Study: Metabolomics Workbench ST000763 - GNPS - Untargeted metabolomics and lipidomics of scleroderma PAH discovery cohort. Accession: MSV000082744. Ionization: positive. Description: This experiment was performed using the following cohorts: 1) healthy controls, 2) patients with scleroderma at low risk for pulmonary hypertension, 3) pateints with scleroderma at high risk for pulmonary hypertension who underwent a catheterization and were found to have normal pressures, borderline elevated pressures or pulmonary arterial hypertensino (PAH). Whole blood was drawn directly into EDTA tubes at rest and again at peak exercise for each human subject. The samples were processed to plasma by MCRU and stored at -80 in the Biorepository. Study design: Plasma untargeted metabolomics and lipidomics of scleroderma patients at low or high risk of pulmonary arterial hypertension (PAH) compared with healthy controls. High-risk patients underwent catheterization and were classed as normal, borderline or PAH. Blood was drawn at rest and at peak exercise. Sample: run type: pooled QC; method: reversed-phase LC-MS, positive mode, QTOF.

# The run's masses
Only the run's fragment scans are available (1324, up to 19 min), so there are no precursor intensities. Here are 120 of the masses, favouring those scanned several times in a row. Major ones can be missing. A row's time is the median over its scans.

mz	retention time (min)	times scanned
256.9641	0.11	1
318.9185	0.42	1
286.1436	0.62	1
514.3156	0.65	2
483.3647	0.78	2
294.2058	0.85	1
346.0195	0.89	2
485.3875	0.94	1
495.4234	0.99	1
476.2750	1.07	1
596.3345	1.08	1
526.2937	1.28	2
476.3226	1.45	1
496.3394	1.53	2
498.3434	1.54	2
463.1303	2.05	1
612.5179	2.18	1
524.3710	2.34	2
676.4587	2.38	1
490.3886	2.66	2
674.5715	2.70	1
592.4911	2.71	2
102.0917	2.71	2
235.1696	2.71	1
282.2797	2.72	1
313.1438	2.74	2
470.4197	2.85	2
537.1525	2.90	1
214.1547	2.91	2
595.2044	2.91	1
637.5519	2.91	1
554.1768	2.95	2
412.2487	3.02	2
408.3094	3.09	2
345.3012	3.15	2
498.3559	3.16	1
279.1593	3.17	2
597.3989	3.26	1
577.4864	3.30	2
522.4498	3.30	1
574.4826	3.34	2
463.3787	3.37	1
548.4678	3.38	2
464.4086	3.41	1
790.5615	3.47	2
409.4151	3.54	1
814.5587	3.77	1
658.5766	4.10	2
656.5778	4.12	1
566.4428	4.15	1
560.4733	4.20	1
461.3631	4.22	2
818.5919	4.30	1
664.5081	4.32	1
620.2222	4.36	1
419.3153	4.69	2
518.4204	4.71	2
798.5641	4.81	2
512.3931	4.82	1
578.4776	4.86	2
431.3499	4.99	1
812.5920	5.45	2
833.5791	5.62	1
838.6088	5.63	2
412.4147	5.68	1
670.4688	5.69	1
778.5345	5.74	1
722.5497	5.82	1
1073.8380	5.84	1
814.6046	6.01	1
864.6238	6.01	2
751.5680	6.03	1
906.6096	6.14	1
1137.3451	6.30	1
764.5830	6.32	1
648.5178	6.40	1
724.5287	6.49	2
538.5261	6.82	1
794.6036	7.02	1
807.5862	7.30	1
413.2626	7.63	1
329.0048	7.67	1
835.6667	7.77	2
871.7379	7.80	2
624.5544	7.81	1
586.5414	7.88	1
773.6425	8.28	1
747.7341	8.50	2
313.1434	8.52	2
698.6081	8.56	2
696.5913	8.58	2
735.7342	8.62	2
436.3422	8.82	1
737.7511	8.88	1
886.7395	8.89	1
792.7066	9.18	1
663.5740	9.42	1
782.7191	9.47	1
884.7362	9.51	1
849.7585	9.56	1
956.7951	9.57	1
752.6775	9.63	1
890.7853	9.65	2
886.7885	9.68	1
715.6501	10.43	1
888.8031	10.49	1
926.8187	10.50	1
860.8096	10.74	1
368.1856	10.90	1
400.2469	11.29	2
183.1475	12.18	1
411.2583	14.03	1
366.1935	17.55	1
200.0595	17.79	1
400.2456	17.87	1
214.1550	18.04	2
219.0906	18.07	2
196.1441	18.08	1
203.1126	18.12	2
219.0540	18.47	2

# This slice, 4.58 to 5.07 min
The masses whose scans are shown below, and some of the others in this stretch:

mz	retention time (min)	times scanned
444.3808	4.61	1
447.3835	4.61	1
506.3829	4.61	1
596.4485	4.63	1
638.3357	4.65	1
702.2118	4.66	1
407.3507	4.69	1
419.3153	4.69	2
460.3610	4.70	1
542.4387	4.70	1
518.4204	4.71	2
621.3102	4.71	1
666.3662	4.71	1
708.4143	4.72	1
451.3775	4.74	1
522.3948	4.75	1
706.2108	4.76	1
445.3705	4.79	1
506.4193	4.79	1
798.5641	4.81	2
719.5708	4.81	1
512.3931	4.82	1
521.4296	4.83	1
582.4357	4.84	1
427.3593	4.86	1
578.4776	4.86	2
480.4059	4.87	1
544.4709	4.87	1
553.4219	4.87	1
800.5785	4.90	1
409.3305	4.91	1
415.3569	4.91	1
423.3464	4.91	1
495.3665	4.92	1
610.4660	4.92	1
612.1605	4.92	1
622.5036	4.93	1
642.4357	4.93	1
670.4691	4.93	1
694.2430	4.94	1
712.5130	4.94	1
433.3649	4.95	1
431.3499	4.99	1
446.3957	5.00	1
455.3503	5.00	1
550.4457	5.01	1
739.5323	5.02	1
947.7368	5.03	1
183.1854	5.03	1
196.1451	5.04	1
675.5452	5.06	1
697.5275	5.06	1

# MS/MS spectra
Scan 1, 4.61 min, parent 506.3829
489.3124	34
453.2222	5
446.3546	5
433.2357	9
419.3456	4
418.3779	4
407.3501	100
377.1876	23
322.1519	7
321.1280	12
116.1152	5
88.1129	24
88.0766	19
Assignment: By mass alone: 88.1129 C5H14N+, 88.0766 C4H10NO+. Formula: undetermined. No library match.

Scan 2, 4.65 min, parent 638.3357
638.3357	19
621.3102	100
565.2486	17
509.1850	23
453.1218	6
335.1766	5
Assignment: Ion formula probably C33H54NO7P2+. Estimated probability 0.59.
Peak assignments: 453.1218 = C21H27O7P2+ | 509.1850 = C25H35O7P2+ | 565.2486 = C29H43O7P2+ | 621.3102 = C33H51O7P2+ | 638.3357 = C33H54NO7P2+ (precursor)
Chance of each structure for C33H50O7P2 [M+NH4]+: CC(C)(C)c1ccc(OP2OCC3(CO2)COP(=O)(Oc2ccc(C(C)(C)C)cc2C(C)(C)C)OC3)c(C(C)(C)C)c1 (39%) | none of these (61%)

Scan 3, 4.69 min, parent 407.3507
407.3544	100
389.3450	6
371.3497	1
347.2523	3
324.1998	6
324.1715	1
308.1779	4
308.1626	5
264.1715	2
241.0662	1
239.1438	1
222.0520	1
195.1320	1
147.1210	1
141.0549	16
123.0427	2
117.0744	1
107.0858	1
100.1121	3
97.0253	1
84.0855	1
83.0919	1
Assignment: By mass alone: 107.0858 C8H11+, 100.1121 C6H14N+. Formula: undetermined. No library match.

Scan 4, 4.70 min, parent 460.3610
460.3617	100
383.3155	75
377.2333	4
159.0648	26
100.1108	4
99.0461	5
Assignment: Ion formula probably C25H50NO6+.
Peak assignments: 159.0648 = C7H11O4+ | 383.3155 = C23H43O4+ | 460.3617 = C25H50NO6+ (precursor)

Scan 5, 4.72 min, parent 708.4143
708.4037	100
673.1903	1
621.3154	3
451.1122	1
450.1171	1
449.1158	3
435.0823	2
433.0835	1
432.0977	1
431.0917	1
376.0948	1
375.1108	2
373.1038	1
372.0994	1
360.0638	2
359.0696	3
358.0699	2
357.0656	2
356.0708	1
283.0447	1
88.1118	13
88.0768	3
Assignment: By mass alone: 88.1118 C5H14N+, 88.0768 C4H10NO+. Formula: undetermined. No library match.

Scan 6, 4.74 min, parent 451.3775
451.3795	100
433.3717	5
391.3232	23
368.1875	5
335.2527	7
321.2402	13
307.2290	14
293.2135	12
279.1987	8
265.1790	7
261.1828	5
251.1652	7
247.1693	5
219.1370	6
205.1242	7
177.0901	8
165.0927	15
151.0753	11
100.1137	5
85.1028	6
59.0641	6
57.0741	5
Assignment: Ion formula probably C26H52NaO4+. Another ion of the same compound would help confirm this.

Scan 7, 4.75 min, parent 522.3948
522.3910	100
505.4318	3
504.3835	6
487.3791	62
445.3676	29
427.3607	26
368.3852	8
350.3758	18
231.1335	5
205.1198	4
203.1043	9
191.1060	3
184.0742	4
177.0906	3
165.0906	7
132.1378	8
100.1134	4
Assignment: A weak lead: LPE O-22:1, C27H56NO6P, [M+H]+. A better scan would help confirm this. Estimated probability 0.66.
Peak assignments: 132.1378 = C7H18NO+ | 165.0906 = C10H13O2+ | 177.0906 = C11H13O2+ | 184.0742 = C5H15NO4P+ | 191.1060 = C12H15O2+ | 504.3835 = C27H55NO5P+ | 522.3910 = C27H57NO6P+ (precursor)

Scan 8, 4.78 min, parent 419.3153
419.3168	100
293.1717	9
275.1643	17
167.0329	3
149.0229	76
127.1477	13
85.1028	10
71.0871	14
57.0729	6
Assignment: Likely formula C26H42O4 ([M+H]+, ion C26H43O4+). Estimated probability 0.79. Class: Benzene and substituted derivatives. A better scan would help confirm this.
Peak assignments: 127.1477 = C9H19+ | 149.0229 = C8H5O3+ | 275.1643 = C17H23O3+ | 419.3168 = C26H43O4+ (precursor)
Chance of each structure for C26H42O4 [M+H]+: Diisononyl phthalate, CC(C)CCCCCCOC(=O)c1ccccc1C(=O)OCCCCCCC(C)C (24%) | bis(4,5-dimethylheptyl) benzene-1,2-dicarboxylate, CCC(C)C(C)CCCOC(=O)c1ccccc1C(=O)OCCCC(C)C(C)CC (3%) | bis(4,5,5-trimethylhexyl) benzene-1,2-dicarboxylate, CC(CCCOC(=O)c1ccccc1C(=O)OCCCC(C)C(C)(C)C)C(C)(C)C (3%) | Bis(3,5,5-trimethylhexyl) phthalate, CC(CCOC(=O)c1ccccc1C(=O)OCCC(C)CC(C)(C)C)CC(C)(C)C (3%) | none of these (67%)

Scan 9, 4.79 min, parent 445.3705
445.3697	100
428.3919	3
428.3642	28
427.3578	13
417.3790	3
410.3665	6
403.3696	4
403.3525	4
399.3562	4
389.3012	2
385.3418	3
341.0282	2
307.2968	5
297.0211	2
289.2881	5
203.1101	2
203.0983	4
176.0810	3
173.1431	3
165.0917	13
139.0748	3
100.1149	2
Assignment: Ion formula probably C29H49O3+. A better scan would help confirm this. Estimated probability 0.75.
Peak assignments: 139.0748 = C8H11O2+ | 165.0917 = C10H13O2+ | 289.2881 = C21H37+ | 427.3578 = C29H47O2+ | 428.3642 = C29H48O2+• | 445.3697 = C29H49O3+ (precursor)
Chance of each structure for C29H48O3 [M+H]+: CCC(CCC(C)C1CCC2=C3C(O)C4OC45CC(O)CCC5(C)C3CCC21C)C(C)C (12%) | CC(CCC(C)C1CCC2C3=CC(O)C4(O)CC(O)CCC4(C)C3CCC21C)C1CC1C (3%) | none of these (85%)

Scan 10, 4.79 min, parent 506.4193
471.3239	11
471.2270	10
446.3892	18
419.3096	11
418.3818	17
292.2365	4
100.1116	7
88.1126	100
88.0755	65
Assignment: By mass alone: 100.1116 C6H14N+, 88.1126 C5H14N+, 88.0755 C4H10NO+. Formula: undetermined. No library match.

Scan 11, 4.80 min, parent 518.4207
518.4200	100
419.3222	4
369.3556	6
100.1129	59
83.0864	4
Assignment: By mass alone: 100.1129 C6H14N+, 83.0864 C6H11+. Formula: undetermined. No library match.

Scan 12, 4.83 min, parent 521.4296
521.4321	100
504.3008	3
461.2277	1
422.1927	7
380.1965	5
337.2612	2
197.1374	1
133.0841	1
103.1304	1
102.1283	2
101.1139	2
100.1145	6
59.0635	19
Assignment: Ion formula probably C31H57N2O4+. Another ion of the same compound would help confirm this.

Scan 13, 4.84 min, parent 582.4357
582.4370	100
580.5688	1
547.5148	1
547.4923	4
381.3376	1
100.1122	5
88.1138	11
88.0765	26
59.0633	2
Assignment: By mass alone: 100.1122 C6H14N+, 88.0765 C4H10NO+. Formula: undetermined. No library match.

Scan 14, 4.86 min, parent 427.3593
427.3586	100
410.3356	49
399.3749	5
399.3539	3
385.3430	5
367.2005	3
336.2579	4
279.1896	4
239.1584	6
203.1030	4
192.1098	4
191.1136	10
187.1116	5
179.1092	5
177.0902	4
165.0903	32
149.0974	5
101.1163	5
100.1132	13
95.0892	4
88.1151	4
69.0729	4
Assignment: Ion formula probably C29H47O2+. A better scan would help confirm this.

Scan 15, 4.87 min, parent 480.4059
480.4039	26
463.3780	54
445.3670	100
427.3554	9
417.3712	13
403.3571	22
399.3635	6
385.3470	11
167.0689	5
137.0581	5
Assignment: The ion is C29H54NO4+. Estimated probability 0.99.
Peak assignments: 385.3470 = C27H45O+ | 399.3635 = C28H47O+ | 403.3571 = C27H47O2+ | 417.3712 = C28H49O2+ | 427.3554 = C29H47O2+ | 445.3670 = C29H49O3+ | 463.3780 = C29H51O4+ | 480.4039 = C29H54NO4+ (precursor)

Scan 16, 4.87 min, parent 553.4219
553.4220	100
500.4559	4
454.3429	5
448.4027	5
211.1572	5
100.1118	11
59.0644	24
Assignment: The ion is C31H57N2O6+. Another ion of the same compound would help confirm this.

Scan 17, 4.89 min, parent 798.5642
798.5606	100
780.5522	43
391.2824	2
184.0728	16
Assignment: Likely formula C44H80NO9P ([M+H]+, ion C44H81NO9P+). Estimated probability 0.90. Class: Glycerophospholipids.
Peak assignments: 184.0728 = C5H15NO4P+ | 391.2824 = C24H39O4+ | 780.5522 = C44H79NO8P+ | 798.5606 = C44H81NO9P+ (precursor)

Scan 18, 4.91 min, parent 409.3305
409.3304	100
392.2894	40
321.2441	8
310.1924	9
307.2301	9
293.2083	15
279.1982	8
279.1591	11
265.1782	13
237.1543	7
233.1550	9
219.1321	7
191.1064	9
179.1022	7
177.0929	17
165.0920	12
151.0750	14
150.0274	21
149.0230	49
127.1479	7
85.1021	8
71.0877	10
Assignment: Ion formula probably C25H45O4+. A better scan would help confirm this.

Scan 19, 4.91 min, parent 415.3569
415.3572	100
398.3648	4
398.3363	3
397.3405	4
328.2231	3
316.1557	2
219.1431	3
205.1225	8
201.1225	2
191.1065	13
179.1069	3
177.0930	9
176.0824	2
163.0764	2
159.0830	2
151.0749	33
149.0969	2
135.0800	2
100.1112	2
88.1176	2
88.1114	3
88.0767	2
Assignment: Ion formula probably C28H47O2+. Estimated probability 0.84. Class: Prenol lipids. A better scan would help confirm this.
Peak assignments: 135.0800 = C9H11O+ | 149.0969 = C10H13O+ | 151.0749 = C9H11O2+ | 163.0764 = C10H11O2+ | 179.1069 = C11H15O2+ | 191.1065 = C12H15O2+ | 205.1225 = C13H17O2+ | 415.3572 = C28H47O2+ (precursor)
Chance of each structure for C28H46O2 [M+H]+: CC(C)=CCCC(C)CCCC(C)CCCC1(C)CCc2cc(O)c(C)c(C)c2O1 (20%) | CC(C)=CCCC(C)CCCC(C)CCCC1(C)CCc2c(C)c(O)cc(C)c2O1 (9%) | none of these (71%)

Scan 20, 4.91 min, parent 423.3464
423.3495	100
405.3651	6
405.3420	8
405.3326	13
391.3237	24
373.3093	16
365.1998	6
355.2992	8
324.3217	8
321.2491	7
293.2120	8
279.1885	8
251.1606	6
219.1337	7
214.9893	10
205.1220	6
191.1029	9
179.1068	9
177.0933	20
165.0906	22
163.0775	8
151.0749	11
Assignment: Ion formula probably C26H47O4+. A better scan would help confirm this.

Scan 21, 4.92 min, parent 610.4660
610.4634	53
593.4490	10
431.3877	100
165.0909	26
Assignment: Tentative formulas, best first: C35H64NO7+ 0.12. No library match.

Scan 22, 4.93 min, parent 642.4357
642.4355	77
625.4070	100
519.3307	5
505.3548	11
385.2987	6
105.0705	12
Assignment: Ion formula probably C38H60NO7+. Estimated probability 0.51.
Peak assignments: 105.0705 = C8H9+ | 505.3548 = C30H49O6+ | 519.3307 = C30H47O7+ | 625.4070 = C38H57O7+ | 642.4355 = C38H60NO7+ (precursor)
Chance of each structure for C38H56O7 [M+NH4]+: CCCCCCCCCCCCCCCC(=O)OCC(O)C1OC(c2ccc(C)cc2)OC2COC(c3ccc(C)cc3)OC21 (in silico) (10%) | none of these (90%)

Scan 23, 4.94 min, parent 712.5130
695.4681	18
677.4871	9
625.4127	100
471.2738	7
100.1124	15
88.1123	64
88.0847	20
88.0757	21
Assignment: By mass alone: 100.1124 C6H14N+, 88.1123 C5H14N+, 88.0757 C4H10NO+. Tentative formulas, best first: C43H70NO7+ 0.17. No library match.

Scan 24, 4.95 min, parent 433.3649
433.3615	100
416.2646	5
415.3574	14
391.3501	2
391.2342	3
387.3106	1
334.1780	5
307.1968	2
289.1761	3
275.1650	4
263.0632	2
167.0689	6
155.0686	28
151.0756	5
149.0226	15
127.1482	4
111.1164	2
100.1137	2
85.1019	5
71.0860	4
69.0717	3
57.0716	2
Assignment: By mass alone: 127.1482 C9H19+, 111.1164 C8H15+, 85.1019 C6H13+, 71.0860 C5H11+. Tentative formulas, best first: C26H50NaO3+ 0.18. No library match.

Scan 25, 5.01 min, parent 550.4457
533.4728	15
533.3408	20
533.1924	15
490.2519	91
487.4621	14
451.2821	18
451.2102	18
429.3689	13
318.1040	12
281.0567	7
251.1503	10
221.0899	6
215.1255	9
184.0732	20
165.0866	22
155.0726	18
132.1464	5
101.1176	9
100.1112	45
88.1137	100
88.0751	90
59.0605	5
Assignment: By mass alone: 100.1112 C6H14N+, 88.0751 C4H10NO+. Formula: undetermined. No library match.

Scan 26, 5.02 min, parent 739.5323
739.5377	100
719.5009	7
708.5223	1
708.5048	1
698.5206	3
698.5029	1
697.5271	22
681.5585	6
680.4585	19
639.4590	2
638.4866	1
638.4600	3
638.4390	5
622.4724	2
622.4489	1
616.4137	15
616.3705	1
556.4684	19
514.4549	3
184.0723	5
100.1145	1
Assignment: Likely formula C39H77N2O7P ([M+Na]+, ion C39H77N2NaO7P+). A better scan would help confirm this. Estimated probability 0.79.
Peak assignments: 638.4866 = C35H70NNaO5P+ | 697.5271 = C37H75N2NaO6P+ | 739.5377 = C39H77N2NaO7P+ (precursor)

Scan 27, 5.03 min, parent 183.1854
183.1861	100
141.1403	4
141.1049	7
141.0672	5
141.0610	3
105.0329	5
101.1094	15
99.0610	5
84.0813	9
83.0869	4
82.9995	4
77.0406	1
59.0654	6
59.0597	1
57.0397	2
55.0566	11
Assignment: Ion formula probably C11H23N2+. A better scan would help confirm this.

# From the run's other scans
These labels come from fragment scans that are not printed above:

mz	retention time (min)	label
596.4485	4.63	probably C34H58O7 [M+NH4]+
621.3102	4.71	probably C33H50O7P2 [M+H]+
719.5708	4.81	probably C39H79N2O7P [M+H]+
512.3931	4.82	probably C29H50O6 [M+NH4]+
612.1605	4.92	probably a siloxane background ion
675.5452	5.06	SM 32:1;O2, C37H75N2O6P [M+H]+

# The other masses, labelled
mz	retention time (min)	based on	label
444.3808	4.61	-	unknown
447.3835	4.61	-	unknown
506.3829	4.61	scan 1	unknown
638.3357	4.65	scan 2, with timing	probably [M+NH4]+ of the molecule that gives 621.3102 (C33H50O7P2)
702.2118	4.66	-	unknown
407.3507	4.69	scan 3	unknown
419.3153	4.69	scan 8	probably C26H42O4 [M+H]+
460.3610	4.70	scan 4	tentatively C25H50NO6+
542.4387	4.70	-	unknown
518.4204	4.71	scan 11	unknown
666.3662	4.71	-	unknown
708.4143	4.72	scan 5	unknown
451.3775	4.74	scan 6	tentatively C26H52NaO4+
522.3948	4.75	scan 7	tentatively LPE O-22:1, C27H56NO6P [M+H]+
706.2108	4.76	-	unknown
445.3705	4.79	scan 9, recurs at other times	tentatively C29H49O3+ (perhaps background, or a peak's tail)
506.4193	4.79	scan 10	unknown
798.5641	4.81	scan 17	probably C44H80NO9P [M+H]+
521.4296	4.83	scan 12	tentatively C31H57N2O4+
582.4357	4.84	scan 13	unknown
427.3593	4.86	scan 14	tentatively C29H47O2+
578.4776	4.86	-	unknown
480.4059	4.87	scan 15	C29H54NO4+
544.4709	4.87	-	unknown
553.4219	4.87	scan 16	probably C31H57N2O6+
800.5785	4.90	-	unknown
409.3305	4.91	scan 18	tentatively C25H45O4+
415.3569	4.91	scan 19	tentatively C28H47O2+
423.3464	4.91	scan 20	tentatively C26H47O4+
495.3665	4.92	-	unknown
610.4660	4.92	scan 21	unknown
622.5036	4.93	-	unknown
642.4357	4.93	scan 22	tentatively C38H60NO7+
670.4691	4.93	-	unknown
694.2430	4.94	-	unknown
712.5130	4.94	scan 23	unknown
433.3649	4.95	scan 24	unknown
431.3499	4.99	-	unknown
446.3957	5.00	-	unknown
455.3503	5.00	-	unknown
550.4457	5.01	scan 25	unknown
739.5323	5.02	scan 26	probably C39H77N2O7P [M+Na]+
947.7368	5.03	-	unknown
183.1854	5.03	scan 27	tentatively C11H23N2+
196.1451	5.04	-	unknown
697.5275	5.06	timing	probably [M+Na]+ of the molecule that gives 675.5452 (SM 32:1;O2)

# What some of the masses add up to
- At 4.71 min, 2 masses probably come from one molecule, C33H50O7P2: 621.3102 [M+H]+ and 638.3357 [M+NH4]+.
- At 5.06 min, 2 masses probably come from one molecule, SM 32:1;O2 (C37H75N2O6P): 675.5452 [M+H]+ and 697.5275 [M+Na]+.